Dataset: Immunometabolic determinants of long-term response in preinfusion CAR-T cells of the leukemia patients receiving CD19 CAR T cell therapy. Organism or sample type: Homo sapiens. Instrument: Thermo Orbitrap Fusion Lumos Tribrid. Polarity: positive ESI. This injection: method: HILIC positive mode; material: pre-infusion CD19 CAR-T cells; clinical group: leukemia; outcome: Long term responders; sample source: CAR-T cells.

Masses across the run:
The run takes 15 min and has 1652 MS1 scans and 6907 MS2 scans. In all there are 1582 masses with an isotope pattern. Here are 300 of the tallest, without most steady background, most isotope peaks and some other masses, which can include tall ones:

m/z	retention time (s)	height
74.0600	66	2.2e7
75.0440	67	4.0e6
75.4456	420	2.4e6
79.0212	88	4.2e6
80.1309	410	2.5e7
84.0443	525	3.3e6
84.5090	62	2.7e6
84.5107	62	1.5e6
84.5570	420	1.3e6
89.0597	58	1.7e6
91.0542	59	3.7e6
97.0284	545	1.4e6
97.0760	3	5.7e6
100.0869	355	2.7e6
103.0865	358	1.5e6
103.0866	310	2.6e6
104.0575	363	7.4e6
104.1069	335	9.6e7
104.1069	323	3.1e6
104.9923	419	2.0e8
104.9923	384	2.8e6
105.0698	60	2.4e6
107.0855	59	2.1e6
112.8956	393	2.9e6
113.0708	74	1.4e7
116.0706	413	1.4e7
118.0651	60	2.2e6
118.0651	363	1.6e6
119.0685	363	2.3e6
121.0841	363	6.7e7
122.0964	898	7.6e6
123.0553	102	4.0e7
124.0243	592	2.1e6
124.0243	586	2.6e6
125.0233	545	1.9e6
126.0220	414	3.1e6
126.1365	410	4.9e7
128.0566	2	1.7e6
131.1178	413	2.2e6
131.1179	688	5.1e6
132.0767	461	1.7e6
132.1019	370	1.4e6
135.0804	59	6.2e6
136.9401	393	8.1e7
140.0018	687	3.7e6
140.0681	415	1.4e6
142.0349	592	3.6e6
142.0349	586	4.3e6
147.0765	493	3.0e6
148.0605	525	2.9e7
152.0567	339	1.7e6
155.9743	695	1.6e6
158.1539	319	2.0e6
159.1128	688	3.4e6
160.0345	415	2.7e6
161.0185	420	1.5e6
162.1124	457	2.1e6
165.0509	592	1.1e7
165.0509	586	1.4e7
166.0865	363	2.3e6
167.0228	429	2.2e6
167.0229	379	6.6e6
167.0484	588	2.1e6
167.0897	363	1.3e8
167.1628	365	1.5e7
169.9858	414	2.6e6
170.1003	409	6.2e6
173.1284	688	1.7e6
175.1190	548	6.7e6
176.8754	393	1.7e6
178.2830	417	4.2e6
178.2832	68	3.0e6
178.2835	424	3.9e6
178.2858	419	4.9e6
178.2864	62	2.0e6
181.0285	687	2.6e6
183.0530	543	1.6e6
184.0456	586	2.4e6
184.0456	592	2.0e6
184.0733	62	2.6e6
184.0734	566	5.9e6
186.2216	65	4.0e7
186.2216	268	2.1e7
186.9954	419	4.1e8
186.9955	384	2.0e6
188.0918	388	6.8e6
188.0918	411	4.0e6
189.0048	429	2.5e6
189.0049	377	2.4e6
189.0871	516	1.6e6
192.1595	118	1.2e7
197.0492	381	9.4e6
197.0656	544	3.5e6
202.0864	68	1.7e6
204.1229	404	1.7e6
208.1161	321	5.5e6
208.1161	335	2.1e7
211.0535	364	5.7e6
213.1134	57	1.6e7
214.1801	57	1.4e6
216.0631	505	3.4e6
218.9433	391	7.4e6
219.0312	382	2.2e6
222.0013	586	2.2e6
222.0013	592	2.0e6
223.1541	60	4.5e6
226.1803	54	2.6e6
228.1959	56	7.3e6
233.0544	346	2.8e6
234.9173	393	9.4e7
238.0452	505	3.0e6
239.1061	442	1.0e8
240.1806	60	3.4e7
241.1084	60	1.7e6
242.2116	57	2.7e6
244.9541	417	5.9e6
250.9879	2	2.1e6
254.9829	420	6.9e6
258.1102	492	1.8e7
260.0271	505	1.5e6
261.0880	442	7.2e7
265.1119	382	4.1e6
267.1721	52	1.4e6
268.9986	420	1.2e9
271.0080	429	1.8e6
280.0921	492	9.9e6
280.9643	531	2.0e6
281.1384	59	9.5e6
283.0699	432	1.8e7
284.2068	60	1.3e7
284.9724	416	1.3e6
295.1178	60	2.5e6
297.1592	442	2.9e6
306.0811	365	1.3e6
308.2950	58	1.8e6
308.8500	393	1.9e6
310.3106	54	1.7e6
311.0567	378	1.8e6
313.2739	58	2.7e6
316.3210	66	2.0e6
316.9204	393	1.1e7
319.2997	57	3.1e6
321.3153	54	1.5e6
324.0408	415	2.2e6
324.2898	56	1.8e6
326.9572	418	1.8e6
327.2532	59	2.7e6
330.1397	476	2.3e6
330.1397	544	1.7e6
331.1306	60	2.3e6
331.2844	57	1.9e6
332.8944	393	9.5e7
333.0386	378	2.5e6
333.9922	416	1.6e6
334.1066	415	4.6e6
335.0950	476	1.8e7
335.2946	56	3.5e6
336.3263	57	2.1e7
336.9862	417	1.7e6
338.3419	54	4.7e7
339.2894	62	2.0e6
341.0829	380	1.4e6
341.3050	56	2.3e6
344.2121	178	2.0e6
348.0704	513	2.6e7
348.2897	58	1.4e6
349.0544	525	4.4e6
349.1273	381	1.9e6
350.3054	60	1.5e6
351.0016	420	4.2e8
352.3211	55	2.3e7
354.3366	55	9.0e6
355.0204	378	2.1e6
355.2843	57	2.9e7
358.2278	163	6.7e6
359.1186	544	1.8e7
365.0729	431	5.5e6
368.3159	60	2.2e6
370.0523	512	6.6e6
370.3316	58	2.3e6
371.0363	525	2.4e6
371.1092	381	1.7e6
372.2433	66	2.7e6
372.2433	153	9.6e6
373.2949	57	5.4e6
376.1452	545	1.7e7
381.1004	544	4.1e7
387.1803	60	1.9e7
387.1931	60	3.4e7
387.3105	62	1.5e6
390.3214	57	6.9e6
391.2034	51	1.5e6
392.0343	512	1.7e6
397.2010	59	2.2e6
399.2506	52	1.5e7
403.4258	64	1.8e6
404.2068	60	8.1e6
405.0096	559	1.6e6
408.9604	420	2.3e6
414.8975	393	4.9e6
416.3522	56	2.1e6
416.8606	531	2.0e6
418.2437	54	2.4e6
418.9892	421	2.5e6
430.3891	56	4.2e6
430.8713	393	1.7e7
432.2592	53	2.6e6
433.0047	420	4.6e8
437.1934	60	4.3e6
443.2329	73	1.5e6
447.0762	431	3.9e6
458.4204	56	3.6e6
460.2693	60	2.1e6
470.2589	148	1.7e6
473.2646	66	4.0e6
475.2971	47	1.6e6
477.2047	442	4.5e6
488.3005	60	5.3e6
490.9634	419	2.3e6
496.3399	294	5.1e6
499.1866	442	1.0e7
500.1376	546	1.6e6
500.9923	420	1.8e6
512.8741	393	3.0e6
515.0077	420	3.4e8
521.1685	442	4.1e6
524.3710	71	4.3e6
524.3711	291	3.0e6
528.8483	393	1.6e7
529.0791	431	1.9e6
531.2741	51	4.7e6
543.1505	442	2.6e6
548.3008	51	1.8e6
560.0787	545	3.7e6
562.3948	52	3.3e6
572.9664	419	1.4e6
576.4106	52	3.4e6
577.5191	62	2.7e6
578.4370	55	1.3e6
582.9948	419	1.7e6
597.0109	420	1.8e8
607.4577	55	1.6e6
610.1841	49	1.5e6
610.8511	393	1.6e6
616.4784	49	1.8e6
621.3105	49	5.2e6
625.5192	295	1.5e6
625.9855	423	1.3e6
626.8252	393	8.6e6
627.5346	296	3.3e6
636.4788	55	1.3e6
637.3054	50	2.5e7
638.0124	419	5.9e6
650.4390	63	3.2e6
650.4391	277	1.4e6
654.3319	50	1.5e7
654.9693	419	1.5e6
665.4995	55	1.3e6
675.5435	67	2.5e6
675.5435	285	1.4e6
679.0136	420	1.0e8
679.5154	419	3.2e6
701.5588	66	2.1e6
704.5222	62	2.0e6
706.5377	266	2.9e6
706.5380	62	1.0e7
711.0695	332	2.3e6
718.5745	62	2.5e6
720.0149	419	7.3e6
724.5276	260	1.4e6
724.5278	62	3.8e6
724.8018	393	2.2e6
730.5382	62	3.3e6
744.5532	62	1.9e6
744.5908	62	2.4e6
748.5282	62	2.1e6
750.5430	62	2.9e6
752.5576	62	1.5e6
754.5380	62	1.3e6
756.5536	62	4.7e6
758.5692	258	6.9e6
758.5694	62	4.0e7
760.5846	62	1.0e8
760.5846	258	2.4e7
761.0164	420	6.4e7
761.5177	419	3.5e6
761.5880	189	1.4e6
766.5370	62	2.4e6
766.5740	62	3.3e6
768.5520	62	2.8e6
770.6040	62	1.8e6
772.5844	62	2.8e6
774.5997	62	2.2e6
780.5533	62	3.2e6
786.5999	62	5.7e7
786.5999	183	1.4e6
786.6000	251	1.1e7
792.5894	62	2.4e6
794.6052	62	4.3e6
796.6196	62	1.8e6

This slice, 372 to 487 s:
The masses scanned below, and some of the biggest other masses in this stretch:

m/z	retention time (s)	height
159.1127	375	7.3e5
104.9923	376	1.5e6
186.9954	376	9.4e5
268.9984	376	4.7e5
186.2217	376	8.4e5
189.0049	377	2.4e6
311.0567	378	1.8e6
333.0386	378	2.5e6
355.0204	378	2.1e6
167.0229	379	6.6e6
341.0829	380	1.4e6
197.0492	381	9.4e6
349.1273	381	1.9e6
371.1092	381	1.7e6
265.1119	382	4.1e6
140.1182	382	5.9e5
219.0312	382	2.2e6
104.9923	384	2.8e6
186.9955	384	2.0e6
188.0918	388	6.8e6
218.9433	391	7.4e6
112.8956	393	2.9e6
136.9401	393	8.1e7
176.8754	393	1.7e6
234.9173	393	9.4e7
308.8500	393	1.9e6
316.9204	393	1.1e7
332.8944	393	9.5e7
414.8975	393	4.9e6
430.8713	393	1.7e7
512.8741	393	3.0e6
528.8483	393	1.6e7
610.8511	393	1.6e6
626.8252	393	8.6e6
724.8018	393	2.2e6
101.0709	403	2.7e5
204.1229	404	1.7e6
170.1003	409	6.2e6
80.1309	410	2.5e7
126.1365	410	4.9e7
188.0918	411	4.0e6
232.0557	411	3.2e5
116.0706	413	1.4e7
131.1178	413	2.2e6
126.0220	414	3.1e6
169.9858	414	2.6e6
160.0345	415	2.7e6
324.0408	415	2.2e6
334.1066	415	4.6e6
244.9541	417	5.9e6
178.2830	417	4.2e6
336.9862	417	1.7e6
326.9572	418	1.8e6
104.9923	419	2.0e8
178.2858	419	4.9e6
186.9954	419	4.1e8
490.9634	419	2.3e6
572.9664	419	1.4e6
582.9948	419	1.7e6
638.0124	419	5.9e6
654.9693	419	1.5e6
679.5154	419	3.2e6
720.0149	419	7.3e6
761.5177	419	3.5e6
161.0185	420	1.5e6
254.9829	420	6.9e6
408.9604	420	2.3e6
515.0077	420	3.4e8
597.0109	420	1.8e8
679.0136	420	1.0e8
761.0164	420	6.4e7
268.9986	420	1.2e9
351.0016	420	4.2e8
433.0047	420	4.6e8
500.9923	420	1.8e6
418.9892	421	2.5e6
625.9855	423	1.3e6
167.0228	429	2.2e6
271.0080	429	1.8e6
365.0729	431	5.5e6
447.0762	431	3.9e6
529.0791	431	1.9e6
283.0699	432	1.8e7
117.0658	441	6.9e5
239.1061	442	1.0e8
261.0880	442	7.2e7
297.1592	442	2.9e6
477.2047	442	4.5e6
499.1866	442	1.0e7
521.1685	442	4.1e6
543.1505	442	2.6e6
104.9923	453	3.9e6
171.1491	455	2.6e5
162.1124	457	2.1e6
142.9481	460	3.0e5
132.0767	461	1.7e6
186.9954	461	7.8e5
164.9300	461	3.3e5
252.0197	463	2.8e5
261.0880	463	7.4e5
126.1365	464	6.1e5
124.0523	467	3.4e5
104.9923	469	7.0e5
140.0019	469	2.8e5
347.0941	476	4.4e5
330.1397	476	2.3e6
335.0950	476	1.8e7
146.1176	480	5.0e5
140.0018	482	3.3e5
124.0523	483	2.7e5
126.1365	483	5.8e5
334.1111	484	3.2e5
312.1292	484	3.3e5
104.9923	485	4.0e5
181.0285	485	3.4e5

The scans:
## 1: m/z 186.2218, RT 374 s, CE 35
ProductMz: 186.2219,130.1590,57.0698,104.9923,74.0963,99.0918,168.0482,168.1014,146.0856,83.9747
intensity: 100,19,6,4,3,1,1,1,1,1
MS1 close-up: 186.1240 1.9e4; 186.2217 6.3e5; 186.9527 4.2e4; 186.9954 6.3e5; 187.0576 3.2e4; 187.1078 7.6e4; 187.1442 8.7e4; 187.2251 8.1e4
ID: Ion formula C12H28N+; adduct and structure open. Estimated probability 0.98. Likely class: Organonitrogen compounds. This scan alone may not settle the call.
Fragment ions: m/z 57.0698 C4H9+ (C8H19N lost); m/z 74.0963 C4H12N+ (C8H16 lost); m/z 130.1590 C8H20N+ (C4H8 lost); m/z 186.2219 C12H28N+ (precursor)

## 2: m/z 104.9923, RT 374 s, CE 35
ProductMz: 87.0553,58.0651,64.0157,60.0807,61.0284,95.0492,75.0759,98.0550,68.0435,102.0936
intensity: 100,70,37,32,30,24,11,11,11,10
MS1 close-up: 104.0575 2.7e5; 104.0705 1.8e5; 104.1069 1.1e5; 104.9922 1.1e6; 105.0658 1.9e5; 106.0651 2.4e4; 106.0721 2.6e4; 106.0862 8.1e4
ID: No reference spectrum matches. Formula: undetermined.

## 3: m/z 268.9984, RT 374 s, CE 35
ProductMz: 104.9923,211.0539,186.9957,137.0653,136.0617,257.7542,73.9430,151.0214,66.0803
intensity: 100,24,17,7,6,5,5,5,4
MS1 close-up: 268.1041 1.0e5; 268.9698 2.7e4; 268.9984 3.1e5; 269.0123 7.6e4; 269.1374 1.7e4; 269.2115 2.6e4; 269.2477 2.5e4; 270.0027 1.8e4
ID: Reads as salt cluster ion (C6H9O6Na4+). Estimated probability 0.97.

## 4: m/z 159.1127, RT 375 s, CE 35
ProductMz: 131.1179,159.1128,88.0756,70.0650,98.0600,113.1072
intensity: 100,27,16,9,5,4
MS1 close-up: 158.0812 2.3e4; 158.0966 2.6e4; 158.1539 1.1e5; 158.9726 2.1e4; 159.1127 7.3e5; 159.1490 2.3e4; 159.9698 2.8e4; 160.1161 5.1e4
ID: [M+H]+ of C7H14N2O2, probably 4-(2-hydroxyethyl)piperazine-1-carbaldehyde, O=CN1CCN(CCO)CC1. Estimated probability 0.74. Likely class: Diazinanes.
Fragment ions: m/z 70.0650 C4H8N+ (C3H7NO2 lost); m/z 88.0756 C4H10NO+ (C3H5NO lost); m/z 98.0600 C5H8NO+ (C2H7NO lost); m/z 113.1072 C6H13N2+ (CH2O2 lost); m/z 131.1179 C6H15N2O+ (CO lost); m/z 159.1128 C7H15N2O2+ (precursor)
Chance of each structure for C7H14N2O2 [M+H]+: 4-(2-hydroxyethyl)piperazine-1-carbaldehyde, O=CN1CCN(CCO)CC1 0.74; 1-(2-hydroxyethyl)-3-methylpiperazin-2-one, CC1NCCN(CCO)C1=O 0.03; other 0.23

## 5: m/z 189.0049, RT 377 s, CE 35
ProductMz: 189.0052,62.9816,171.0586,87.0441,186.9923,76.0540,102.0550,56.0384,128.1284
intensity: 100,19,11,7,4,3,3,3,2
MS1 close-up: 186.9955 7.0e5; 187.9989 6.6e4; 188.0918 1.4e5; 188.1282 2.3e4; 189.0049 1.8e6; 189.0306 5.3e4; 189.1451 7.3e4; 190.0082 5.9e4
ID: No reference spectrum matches. Formula: undetermined.

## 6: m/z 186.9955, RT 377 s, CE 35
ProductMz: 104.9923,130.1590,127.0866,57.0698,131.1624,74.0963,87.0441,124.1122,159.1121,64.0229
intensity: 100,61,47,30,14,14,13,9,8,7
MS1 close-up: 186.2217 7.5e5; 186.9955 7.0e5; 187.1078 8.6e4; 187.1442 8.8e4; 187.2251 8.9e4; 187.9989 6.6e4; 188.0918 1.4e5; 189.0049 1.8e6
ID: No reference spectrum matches. Formula: undetermined.

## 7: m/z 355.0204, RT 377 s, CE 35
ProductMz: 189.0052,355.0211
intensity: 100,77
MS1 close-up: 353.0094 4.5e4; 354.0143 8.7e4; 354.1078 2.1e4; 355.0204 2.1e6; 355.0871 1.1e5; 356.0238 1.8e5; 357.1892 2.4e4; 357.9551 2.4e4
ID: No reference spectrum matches. Candidate ion formulas, none certain: C11H12N2NaO8S+ 0.11.

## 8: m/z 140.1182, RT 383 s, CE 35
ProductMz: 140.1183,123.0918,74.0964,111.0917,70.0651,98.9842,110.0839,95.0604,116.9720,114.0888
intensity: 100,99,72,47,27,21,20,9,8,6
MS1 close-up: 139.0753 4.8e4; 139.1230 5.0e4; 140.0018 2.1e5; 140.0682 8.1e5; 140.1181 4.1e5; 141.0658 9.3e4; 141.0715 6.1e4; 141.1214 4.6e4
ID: Ion C7H14N3+, likely [M+H]+ of C7H13N3; structure open. Estimated probability 0.94.
Fragment ions: m/z 70.0651 C4H8N+ (C3H6N2 lost); m/z 74.0964 C4H12N+ (C3H2N2 lost); m/z 95.0604 C5H7N2+ (C2H7N lost); m/z 111.0917 C6H11N2+ (CH3N lost); m/z 123.0918 C7H11N2+ (NH3 lost); m/z 140.1183 C7H14N3+ (precursor)
Chance of each structure for C7H13N3 [M+H]+: 2-(5-ethyl-1H-imidazol-2-yl)ethanamine, CCc1cnc(CCN)[nH]1 0.07; 2-(1,5-dimethylimidazol-2-yl)ethanamine, Cc1cnc(CCN)n1C 0.06; 2-(1-ethylimidazol-4-yl)ethanamine, CCn1cnc(CCN)c1 0.04; other 0.83

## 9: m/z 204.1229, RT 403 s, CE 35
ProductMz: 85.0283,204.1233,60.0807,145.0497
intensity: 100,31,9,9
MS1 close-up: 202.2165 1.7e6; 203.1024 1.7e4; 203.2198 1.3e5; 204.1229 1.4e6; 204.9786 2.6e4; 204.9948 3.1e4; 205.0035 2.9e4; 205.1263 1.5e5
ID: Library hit: Acetylcarnitine; C9H17NO4; [M+H]+; CC(=O)OC(CC(=O)[O-])C[N+](C)(C)C. Compound class: Lipids and lipid-like molecules > Fatty Acyls.
Fragment ions: m/z 60.0807 C3H10N+ protonated trimethylamine; m/z 85.0283 C4H5O2+ acylcarnitine marker; m/z 145.0497 C6H9O4+ (C3H9N lost); m/z 204.1233 C9H18NO4+ (precursor)

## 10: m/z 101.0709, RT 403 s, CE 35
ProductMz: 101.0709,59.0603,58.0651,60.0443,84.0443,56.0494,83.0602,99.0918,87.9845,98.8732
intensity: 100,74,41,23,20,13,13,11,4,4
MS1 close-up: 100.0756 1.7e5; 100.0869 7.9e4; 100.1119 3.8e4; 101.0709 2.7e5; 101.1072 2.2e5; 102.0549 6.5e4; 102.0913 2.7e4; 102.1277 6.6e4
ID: Ion formula C4H9N2O+; adduct and structure open. This scan alone may not settle the call. Estimated probability 0.98. The spectrum may be mixed.
Fragment ions: m/z 56.0494 C3H6N+ (CH3NO lost); m/z 58.0651 C3H8N+ (HNCO lost); m/z 59.0603 C2H7N2+ (C2H2O lost); m/z 60.0443 C2H6NO+ (C2H3N lost); m/z 83.0602 C4H7N2+ (H2O lost); m/z 84.0443 C4H6NO+ (NH3 lost); m/z 101.0709 C4H9N2O+ (precursor)

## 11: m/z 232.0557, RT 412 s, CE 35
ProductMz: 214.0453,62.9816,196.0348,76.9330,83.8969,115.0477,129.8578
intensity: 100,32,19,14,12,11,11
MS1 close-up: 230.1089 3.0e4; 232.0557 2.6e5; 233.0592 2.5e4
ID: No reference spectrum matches. Formula: undetermined. Neutral losses: H2O to 214.0453, 2 H2O to 196.0348.

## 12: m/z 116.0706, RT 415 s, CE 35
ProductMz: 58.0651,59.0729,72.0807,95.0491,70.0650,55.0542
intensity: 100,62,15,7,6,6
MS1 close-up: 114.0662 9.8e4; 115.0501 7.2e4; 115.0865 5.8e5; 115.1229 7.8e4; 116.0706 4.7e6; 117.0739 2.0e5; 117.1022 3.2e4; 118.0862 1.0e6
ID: Ion formula C5H10NO2+; adduct and structure open. Estimated probability 1.00.
Fragment ions: m/z 55.0542 C4H7+ (CH3NO2 lost); m/z 58.0651 C3H8N+ (C2H2O2 lost); m/z 70.0650 C4H8N+ (CH2O2 lost); m/z 72.0807 C4H10N+ (CO2 lost)
Chance of each structure for C5H10NO2 [M]+: C[N+](C)(C)C(=O)C=O (in silico) 0.09; C[N+](C)(C)C1OC1=O (in silico) 0.03; other 0.88

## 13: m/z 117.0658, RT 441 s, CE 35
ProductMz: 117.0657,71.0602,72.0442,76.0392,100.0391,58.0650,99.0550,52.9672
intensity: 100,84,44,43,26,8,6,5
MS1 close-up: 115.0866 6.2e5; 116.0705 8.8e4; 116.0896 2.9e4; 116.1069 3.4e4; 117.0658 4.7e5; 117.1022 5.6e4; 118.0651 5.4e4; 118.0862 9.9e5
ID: Ion formula C4H9N2O2+; adduct and structure open. Estimated probability 1.00. Likely class: Carboxylic acids and derivatives.
Fragment ions: m/z 58.0650 C3H8N+ (CHNO2 lost); m/z 71.0602 C3H7N2+ (CH2O2 lost); m/z 72.0442 C3H6NO+ (CH3NO lost); m/z 76.0392 C2H6NO2+ (C2H3N lost); m/z 99.0550 C4H7N2O+ (H2O lost); m/z 100.0391 C4H6NO2+ (NH3 lost); m/z 117.0657 C4H9N2O2+ (precursor)

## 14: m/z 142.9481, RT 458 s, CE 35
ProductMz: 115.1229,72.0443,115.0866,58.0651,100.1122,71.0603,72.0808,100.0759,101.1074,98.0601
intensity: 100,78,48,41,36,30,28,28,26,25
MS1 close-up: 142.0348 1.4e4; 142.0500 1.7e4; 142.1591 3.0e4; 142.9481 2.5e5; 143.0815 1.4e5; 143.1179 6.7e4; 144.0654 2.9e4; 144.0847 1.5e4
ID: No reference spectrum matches. Formula: undetermined.

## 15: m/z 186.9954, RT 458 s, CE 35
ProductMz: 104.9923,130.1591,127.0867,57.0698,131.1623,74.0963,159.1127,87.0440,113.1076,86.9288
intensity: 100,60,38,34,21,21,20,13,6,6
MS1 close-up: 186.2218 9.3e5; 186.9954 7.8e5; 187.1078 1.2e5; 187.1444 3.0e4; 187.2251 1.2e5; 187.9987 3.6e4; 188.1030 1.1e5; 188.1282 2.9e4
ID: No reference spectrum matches. Formula: undetermined.

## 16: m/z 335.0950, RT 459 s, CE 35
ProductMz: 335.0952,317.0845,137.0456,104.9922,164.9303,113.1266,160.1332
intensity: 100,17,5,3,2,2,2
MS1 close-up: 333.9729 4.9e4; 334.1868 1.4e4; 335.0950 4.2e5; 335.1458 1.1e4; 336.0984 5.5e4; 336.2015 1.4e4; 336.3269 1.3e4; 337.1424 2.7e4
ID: Ion C11H20NaO10+, likely [M+Na]+ of C11H20O10; structure open. This scan alone may not settle the call. Estimated probability 0.92.
Fragment ions: m/z 317.0845 C11H18NaO9+ (H2O lost); m/z 335.0952 C11H20NaO10+ (precursor)
Chance of each structure for C11H20O10 [M+Na]+: Gaxilose, O=CC(O)C(O)C(CO)OC1OC(CO)C(O)C(O)C1O 0.18; 2-O-b-Galactopyranosyl-xylose, OCC1OC(OC2C(O)OCC(O)C2O)C(O)C(O)C1O 0.10; Galactose-beta-1,4-xylose, OCC1OC(OC2COC(O)C(O)C2O)C(O)C(O)C1O 0.09; beta-Gal-(1->3)-Ara, OCC1OC(OC2C(O)COC(O)C2O)C(O)C(O)C1O 0.08; other 0.55

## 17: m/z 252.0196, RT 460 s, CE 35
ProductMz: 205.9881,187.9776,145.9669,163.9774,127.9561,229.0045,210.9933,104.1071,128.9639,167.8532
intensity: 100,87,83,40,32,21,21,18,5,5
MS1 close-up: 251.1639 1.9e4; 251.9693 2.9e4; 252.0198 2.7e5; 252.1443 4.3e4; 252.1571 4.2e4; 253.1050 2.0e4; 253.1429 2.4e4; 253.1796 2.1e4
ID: Likely inorganic or metal-containing ion. Estimated probability 0.80.

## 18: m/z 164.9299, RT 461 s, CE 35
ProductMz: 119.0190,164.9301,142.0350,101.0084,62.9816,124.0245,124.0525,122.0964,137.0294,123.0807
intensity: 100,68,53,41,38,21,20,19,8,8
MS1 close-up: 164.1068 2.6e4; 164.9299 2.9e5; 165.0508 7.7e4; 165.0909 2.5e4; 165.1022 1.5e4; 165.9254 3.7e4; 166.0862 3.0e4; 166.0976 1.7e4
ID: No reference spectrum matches. Formula: undetermined.

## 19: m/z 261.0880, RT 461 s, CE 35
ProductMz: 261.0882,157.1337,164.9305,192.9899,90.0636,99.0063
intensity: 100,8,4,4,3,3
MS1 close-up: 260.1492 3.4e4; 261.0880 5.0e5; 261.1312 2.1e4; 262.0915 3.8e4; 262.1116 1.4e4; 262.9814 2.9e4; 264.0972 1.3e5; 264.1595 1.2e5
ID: Ion formula C8H18N2NaO4S+; adduct and structure open. This scan alone may not settle the call.

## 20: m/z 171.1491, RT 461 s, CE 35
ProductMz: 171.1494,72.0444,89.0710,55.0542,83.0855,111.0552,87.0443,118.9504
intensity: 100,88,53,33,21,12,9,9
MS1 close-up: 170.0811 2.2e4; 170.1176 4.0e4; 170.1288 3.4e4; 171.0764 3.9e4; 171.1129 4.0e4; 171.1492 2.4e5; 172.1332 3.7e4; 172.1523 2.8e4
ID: Ion C9H19N2O+, likely [M+H]+ of C9H18N2O; structure open. Estimated probability 0.88.
Fragment ions: m/z 55.0542 C4H7+ (C5H12N2O lost); m/z 72.0444 C3H6NO+ (C6H13N lost); m/z 83.0855 C6H11+ (C3H8N2O lost); m/z 89.0710 C3H9N2O+ (C6H10 lost); m/z 171.1494 C9H19N2O+ (precursor)
Chance of each structure for C9H18N2O [M+H]+: 3-Cyclohexyl-1,1-dimethylurea, CN(C)C(=O)NC1CCCCC1 0.14; other 0.86

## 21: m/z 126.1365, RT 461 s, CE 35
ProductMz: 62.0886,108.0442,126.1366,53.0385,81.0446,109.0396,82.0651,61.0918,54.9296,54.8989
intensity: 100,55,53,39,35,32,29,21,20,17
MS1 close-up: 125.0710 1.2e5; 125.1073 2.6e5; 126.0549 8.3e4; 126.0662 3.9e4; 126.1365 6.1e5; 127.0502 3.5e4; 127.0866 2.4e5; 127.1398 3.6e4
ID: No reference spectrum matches. Formula: undetermined.

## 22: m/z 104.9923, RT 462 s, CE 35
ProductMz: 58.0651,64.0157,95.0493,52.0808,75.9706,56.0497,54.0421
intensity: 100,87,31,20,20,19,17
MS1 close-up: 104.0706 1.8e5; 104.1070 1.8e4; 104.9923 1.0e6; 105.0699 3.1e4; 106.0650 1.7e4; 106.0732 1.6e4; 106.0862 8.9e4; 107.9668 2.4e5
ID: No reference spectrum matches. Formula: undetermined.

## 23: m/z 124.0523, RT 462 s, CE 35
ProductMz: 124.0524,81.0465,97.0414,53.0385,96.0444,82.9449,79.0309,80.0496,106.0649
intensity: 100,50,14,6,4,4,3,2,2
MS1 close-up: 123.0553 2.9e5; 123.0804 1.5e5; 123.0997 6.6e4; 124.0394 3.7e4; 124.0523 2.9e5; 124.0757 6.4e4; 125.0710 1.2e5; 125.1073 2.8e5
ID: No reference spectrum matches. Formula: undetermined. Neutral losses: HCN to 97.0414, HNCO to 81.0465. Low-mass fragments fit 96.0444 C5H6NO+, 53.0385 C4H5+.

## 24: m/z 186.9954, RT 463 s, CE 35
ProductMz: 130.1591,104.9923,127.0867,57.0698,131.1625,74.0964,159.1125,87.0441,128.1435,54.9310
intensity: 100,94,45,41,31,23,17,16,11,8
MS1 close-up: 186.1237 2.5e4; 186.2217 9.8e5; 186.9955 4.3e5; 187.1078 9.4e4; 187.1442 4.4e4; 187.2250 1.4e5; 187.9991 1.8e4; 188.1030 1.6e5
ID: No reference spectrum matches. Formula: undetermined.

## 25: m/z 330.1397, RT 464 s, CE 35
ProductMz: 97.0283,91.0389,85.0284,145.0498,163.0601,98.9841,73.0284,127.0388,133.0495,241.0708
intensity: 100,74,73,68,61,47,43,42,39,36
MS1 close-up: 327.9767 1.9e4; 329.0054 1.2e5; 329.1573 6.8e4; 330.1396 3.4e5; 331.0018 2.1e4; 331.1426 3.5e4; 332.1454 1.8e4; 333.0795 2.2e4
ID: Comes out with scan 16, and together they fit one molecule, C11H20O10, as [M+Na]+ there and [M+NH4]+ here. That would make the ion C11H24NO10+.
Fragment ions: m/z 73.0284 C3H5O2+; m/z 85.0284 C4H5O2+; m/z 91.0389 C3H7O3+; m/z 97.0283 C5H5O2+; m/z 127.0388 C6H7O3+; m/z 133.0495 C5H9O4+ (C6H15NO6 lost); m/z 145.0498 C6H9O4+; m/z 163.0601 C6H11O5+ (C5H13NO5 lost); m/z 241.0708 C11H13O6+
Chance of each structure for C11H20O10 [M+NH4]+: Vicianose, OC1COC(OCC2OC(O)C(O)C(O)C2O)C(O)C1O 0.14; Glcp-(1<->1)-Xylp, OCC1OC(OC2OCC(O)C(O)C2O)C(O)C(O)C1O 0.07; Galactose-beta-1,4-xylose, OCC1OC(OC2COC(O)C(O)C2O)C(O)C(O)C1O 0.07; sambubiose, OCC1OC(O)C(OC2OCC(O)C(O)C2O)C(O)C1O 0.04; beta-Gal-(1->3)-Ara, OCC1OC(OC2C(O)COC(O)C2O)C(O)C(O)C1O 0.04; other 0.64

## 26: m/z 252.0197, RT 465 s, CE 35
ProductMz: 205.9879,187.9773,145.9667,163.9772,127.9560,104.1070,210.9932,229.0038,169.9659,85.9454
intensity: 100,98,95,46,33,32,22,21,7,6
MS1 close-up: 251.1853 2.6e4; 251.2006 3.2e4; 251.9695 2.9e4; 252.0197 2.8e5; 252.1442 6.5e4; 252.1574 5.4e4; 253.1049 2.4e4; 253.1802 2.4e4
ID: Likely inorganic or metal-containing ion. Estimated probability 0.80.

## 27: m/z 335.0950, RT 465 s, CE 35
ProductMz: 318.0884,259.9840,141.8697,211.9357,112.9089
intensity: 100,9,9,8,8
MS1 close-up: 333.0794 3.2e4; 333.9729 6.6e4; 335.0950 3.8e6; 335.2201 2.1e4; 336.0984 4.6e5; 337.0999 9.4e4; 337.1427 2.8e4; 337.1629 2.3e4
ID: Ion formula C11H20NaO10+; adduct and structure open. Another ion of the same compound would help confirm this. Much of the strong signal is not assigned to this ion.

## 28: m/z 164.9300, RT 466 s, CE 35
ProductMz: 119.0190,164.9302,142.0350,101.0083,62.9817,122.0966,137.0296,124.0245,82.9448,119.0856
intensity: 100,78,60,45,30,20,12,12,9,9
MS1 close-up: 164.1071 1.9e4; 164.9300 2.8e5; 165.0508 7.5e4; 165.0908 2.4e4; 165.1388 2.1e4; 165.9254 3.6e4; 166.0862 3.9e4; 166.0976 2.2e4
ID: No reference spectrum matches. Formula: undetermined.

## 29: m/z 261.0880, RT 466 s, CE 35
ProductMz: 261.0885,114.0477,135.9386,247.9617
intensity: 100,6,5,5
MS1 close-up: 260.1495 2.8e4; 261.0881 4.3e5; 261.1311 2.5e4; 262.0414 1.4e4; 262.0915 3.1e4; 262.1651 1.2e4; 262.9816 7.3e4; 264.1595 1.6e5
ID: Ion formula C8H18N2NaO4S+; adduct and structure open. Another ion of the same compound would help confirm this.

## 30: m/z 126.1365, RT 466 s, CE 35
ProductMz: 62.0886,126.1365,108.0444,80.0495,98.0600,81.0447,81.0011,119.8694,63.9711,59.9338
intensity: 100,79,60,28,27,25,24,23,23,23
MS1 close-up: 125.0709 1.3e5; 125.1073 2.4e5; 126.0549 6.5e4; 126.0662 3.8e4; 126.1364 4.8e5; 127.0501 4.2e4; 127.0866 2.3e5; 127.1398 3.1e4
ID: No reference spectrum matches. Formula: undetermined.

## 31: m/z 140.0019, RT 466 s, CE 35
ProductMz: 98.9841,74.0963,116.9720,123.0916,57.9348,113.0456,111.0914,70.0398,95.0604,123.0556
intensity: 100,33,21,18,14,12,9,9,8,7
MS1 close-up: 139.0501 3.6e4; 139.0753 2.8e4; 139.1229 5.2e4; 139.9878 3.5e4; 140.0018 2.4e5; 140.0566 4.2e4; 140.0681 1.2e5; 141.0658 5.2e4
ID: Likely inorganic or metal-containing ion. This scan alone may not settle the call. Estimated probability 0.78. The spectrum may be mixed.

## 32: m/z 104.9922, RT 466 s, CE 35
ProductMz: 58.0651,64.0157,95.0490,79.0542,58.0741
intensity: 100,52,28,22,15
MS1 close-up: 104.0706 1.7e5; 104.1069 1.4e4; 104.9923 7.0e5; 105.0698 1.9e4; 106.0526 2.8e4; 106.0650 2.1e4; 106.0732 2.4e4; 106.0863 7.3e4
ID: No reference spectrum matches. Formula: undetermined.

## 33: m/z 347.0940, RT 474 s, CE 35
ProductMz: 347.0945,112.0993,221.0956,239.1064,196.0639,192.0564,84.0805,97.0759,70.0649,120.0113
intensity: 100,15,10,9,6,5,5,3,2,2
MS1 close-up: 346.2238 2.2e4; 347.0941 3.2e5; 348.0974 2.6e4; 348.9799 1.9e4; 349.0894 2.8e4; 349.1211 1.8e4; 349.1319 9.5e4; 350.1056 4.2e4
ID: Ion C10H23N2O7S2+, likely [M+H]+ of C10H22N2O7S2; structure open. Estimated probability 0.97. Likely class: Diazinanes.
Fragment ions: m/z 70.0649 C4H8N+; m/z 84.0805 C5H10N+; m/z 97.0759 C5H9N2+; m/z 120.0113 C3H6NO2S+; m/z 196.0639 C6H14NO4S+ (C4H9NO3S lost); m/z 221.0956 C8H17N2O3S+ (C2H6O4S lost); m/z 239.1064 C8H19N2O4S+ (C2H4O3S lost); m/z 347.0945 C10H23N2O7S2+ (precursor)
Chance of each structure for C10H22N2O7S2 [M+H]+: O=S(=O)(O)CCOCCN1CCN(CCS(=O)(=O)O)CC1 (in silico) 0.21; O=S(=O)(O)CCOS(=O)(=O)CCN1CCN(CCO)CC1 0.05; other 0.74

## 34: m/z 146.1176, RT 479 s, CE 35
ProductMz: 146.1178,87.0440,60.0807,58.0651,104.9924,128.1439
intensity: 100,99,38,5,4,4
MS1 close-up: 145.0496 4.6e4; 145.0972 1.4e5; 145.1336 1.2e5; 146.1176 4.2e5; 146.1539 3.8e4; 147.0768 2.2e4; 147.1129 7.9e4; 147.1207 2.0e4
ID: [M]+ of C7H16NO2; best candidate, uncertain: Deoxycarnitine, C[N+](C)(C)CCCC(=O)O. Estimated probability 0.61.
Fragment ions: m/z 58.0651 C3H8N+ (C4H8O2 lost); m/z 60.0807 C3H10N+ (C4H6O2 lost); m/z 87.0440 C4H7O2+ (C3H9N lost); m/z 146.1178 C7H16NO2+ (precursor)
Chance of each structure for C7H16NO2 [M]+: Deoxycarnitine, C[N+](C)(C)CCCC(=O)O 0.61; Acetylcholine, CC(=O)OCC[N+](C)(C)C 0.10; other 0.29

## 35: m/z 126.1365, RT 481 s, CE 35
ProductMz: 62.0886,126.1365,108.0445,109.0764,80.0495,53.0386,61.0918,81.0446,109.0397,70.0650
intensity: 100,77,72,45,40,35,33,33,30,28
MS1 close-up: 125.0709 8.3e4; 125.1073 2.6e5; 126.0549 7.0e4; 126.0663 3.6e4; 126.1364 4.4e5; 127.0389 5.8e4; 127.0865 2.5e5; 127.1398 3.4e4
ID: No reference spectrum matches. Formula: undetermined.

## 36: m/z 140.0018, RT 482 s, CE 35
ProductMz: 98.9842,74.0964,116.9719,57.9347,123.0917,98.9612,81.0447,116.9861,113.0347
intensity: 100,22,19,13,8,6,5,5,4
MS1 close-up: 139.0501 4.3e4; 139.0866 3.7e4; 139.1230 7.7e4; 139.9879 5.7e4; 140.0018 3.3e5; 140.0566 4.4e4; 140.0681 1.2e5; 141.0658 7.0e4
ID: Likely inorganic or metal-containing ion. Estimated probability 0.80.

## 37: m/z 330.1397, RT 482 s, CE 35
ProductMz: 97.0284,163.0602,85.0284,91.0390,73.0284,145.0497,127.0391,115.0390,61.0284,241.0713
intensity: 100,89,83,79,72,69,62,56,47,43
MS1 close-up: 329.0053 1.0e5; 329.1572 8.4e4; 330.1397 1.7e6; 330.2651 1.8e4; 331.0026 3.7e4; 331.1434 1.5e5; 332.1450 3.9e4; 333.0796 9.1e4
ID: This mass peaks at the same time as that of scan 16, and together they fit one molecule, C11H20O10, as [M+Na]+ there and [M+NH4]+ here. The ion is then C11H24NO10+.
Fragment ions: m/z 61.0284 C2H5O2+; m/z 73.0284 C3H5O2+; m/z 85.0284 C4H5O2+; m/z 91.0390 C3H7O3+; m/z 97.0284 C5H5O2+; m/z 115.0390 C5H7O3+; m/z 127.0391 C6H7O3+; m/z 145.0497 C6H9O4+; m/z 163.0602 C6H11O5+ (C5H13NO5 lost); m/z 241.0713 C11H13O6+
Chance of each structure for C11H20O10 [M+NH4]+: Vicianose, OC1COC(OCC2OC(O)C(O)C(O)C2O)C(O)C1O 0.14; Glcp-(1<->1)-Xylp, OCC1OC(OC2OCC(O)C(O)C2O)C(O)C(O)C1O 0.07; Galactose-beta-1,4-xylose, OCC1OC(OC2COC(O)C(O)C2O)C(O)C(O)C1O 0.07; sambubiose, OCC1OC(O)C(OC2OCC(O)C(O)C2O)C(O)C1O 0.04; beta-Gal-(1->3)-Ara, OCC1OC(OC2C(O)COC(O)C2O)C(O)C(O)C1O 0.04; other 0.64

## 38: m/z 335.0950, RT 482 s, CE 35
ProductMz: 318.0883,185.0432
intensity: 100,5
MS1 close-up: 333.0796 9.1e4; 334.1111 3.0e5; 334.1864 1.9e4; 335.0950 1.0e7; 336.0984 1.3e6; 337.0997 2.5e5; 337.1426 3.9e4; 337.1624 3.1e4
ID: Ion formula C11H20NaO10+; adduct and structure open. Another ion of the same compound would help confirm this. Much of the strong signal is not assigned to this ion.

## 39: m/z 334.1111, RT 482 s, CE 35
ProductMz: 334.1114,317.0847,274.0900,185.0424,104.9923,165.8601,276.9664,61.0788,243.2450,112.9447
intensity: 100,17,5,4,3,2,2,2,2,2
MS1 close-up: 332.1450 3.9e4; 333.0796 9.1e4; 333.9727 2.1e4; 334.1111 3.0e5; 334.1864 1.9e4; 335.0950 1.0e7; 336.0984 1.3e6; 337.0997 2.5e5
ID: Ion formula C11H21NNaO9+; adduct and structure open. Another ion of the same compound would help confirm this. Estimated probability 0.96.
Fragment ions: m/z 185.0424 C6H10NaO5+ (C5H11NO4 lost); m/z 274.0900 C9H17NNaO7+ (C2H4O2 lost); m/z 317.0847 C11H18NaO9+ (NH3 lost); m/z 334.1114 C11H21NNaO9+ (precursor)

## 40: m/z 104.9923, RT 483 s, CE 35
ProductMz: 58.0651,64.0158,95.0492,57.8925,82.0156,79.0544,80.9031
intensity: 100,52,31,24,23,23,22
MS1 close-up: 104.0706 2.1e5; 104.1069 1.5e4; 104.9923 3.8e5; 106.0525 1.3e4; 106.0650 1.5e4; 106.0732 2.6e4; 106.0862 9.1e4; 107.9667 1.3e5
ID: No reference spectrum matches. Formula: undetermined.

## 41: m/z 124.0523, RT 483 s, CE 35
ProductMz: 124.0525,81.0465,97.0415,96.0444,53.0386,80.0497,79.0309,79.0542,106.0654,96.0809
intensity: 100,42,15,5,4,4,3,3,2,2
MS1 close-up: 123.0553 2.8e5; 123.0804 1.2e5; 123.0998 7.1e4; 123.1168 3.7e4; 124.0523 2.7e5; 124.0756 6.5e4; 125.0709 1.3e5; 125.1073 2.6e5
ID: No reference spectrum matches. Formula: undetermined. Neutral losses: HCN to 97.0415, HNCO to 81.0465. Low-mass fragments fit 96.0444 C5H6NO+, 80.0497 C5H6N+, 79.0542 C6H7+, 53.0386 C4H5+.

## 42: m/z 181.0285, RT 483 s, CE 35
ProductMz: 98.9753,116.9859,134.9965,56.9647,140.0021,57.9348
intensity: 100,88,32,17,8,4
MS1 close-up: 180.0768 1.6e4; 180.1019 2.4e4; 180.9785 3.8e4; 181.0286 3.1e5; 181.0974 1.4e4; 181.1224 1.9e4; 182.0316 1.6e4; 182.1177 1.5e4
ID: Likely inorganic or metal-containing ion. Estimated probability 0.80.

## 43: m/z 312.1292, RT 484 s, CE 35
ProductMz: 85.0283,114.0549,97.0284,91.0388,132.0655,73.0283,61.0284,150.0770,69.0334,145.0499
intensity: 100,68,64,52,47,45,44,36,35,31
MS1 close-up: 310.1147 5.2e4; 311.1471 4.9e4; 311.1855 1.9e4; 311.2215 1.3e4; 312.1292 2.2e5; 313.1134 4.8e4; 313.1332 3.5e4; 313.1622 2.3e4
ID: Ion formula C11H22NO9+; adduct and structure open. Estimated probability 0.98.
Fragment ions: m/z 61.0284 C2H5O2+; m/z 69.0334 C4H5O+; m/z 73.0283 C3H5O2+; m/z 85.0283 C4H5O2+; m/z 91.0388 C3H7O3+; m/z 97.0284 C5H5O2+; m/z 114.0549 C5H8NO2+ (C6H14O7 lost); m/z 132.0655 C5H10NO3+ (C6H12O6 lost); m/z 145.0499 C6H9O4+ (C5H13NO5 lost); m/z 150.0770 C5H12NO4+ (C6H10O5 lost)

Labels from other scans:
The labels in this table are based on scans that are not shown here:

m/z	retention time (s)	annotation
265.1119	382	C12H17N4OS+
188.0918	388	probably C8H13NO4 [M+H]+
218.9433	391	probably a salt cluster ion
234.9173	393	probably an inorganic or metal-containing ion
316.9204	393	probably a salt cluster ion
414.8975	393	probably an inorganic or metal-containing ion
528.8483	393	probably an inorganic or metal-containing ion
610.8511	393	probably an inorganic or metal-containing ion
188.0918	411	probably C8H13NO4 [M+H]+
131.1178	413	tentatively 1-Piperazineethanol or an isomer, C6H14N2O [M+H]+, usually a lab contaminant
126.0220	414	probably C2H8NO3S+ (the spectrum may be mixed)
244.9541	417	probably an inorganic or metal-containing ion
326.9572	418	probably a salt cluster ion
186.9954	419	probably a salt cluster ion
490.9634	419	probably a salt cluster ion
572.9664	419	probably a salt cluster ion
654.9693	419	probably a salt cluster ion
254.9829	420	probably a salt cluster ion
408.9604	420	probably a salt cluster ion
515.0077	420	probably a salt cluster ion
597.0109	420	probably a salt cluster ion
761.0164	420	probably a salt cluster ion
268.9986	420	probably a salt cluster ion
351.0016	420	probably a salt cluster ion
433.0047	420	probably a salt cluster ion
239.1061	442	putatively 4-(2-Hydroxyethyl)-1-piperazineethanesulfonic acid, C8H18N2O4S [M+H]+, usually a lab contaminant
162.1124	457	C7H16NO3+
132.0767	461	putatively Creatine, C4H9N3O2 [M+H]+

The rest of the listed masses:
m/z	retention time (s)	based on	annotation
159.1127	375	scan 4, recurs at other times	likely 4-(2-hydroxyethyl)piperazine-1-carbaldehyde, C7H14N2O2 [M+H]+, usually a lab contaminant (perhaps background, or a peak's tail)
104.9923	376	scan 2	unknown
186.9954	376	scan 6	unknown
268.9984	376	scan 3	probably a salt cluster ion
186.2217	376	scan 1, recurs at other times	probably C12H28N+ (perhaps background, or a peak's tail)
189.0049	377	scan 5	unknown
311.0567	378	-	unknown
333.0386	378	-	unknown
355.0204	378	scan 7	unknown
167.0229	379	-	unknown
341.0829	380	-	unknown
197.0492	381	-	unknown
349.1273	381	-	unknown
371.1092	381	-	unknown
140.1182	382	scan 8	probably C7H13N3 [M+H]+
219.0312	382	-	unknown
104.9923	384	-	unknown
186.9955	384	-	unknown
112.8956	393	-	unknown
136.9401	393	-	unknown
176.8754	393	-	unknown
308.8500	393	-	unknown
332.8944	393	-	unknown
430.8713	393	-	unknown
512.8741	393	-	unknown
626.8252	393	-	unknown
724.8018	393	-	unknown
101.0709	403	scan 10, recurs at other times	probably C4H9N2O+ (the spectrum may be mixed) (perhaps background, or a peak's tail)
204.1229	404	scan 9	putatively Acetylcarnitine, C9H17NO4 [M+H]+
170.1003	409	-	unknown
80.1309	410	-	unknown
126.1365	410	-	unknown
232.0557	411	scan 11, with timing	probably [M+2Na-H]+ of the molecule that gives 188.0918 (C8H13NO4)
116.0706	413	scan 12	C5H10NO2+
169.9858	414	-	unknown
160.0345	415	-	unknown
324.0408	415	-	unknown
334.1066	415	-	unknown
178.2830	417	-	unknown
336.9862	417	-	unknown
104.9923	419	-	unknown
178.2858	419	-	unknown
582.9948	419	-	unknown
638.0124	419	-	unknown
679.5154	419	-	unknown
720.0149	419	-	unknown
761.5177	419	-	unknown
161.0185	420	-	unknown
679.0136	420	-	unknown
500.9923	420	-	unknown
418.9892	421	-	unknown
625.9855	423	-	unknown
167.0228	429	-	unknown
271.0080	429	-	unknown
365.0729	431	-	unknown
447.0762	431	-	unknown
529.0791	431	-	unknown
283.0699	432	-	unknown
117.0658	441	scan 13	C4H9N2O2+
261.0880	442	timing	probably [M+Na]+ of the molecule that gives 239.1061 (C8H18N2O4S), usually a lab contaminant
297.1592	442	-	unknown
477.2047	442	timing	probably [2M+H]+ of the molecule that gives 239.1061 (C8H18N2O4S), usually a lab contaminant
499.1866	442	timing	probably [2M+Na]+ of the molecule that gives 239.1061 (C8H18N2O4S), usually a lab contaminant
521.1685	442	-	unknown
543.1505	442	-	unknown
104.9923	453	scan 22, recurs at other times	unknown (perhaps background, or a peak's tail)
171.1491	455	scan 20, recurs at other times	probably C9H18N2O [M+H]+ (perhaps background, or a peak's tail)
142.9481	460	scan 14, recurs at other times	unknown (perhaps background, or a peak's tail)
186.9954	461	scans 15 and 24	unknown
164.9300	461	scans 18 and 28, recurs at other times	unknown (perhaps background, or a peak's tail)
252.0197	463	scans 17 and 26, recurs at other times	probably an inorganic or metal-containing ion (perhaps background, or a peak's tail)
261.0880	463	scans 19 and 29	probably C8H18N2NaO4S+
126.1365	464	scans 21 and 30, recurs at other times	unknown (perhaps background, or a peak's tail)
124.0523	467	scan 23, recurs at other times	unknown (perhaps background, or a peak's tail)
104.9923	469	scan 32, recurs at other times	unknown (perhaps background, or a peak's tail)
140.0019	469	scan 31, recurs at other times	probably an inorganic or metal-containing ion (perhaps background, or a peak's tail)
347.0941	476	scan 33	probably C10H22N2O7S2 [M+H]+
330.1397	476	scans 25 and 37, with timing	probably [M+NH4]+ of the molecule that gives 335.0950 (C11H20O10)
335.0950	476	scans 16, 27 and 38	probably C11H20O10 [M+Na]+
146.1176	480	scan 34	tentatively Deoxycarnitine, C7H16NO2 [M]+
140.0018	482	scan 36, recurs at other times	probably an inorganic or metal-containing ion (perhaps background, or a peak's tail)
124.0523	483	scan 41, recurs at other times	unknown (perhaps background, or a peak's tail)
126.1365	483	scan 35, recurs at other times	unknown (perhaps background, or a peak's tail)
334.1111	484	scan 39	probably C11H21NNaO9+
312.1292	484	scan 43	C11H22NO9+
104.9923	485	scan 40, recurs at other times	unknown (perhaps background, or a peak's tail)
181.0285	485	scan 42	probably an inorganic or metal-containing ion

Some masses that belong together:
- At 411 s, 2 masses probably come from one molecule, C8H13NO4: 188.0918 [M+H]+ and 232.0557 [M+2Na-H]+.
- At 442 s, 4 masses probably come from one molecule, putatively 4-(2-Hydroxyethyl)-1-piperazineethanesulfonic acid (C8H18N2O4S), usually a lab contaminant: 239.1061 [M+H]+, 261.0880 [M+Na]+, 477.2047 [2M+H]+ and 499.1866 [2M+Na]+.
- At 476 s, 2 masses probably come from one molecule, C11H20O10: 335.0950 [M+Na]+ and 330.1397 [M+NH4]+.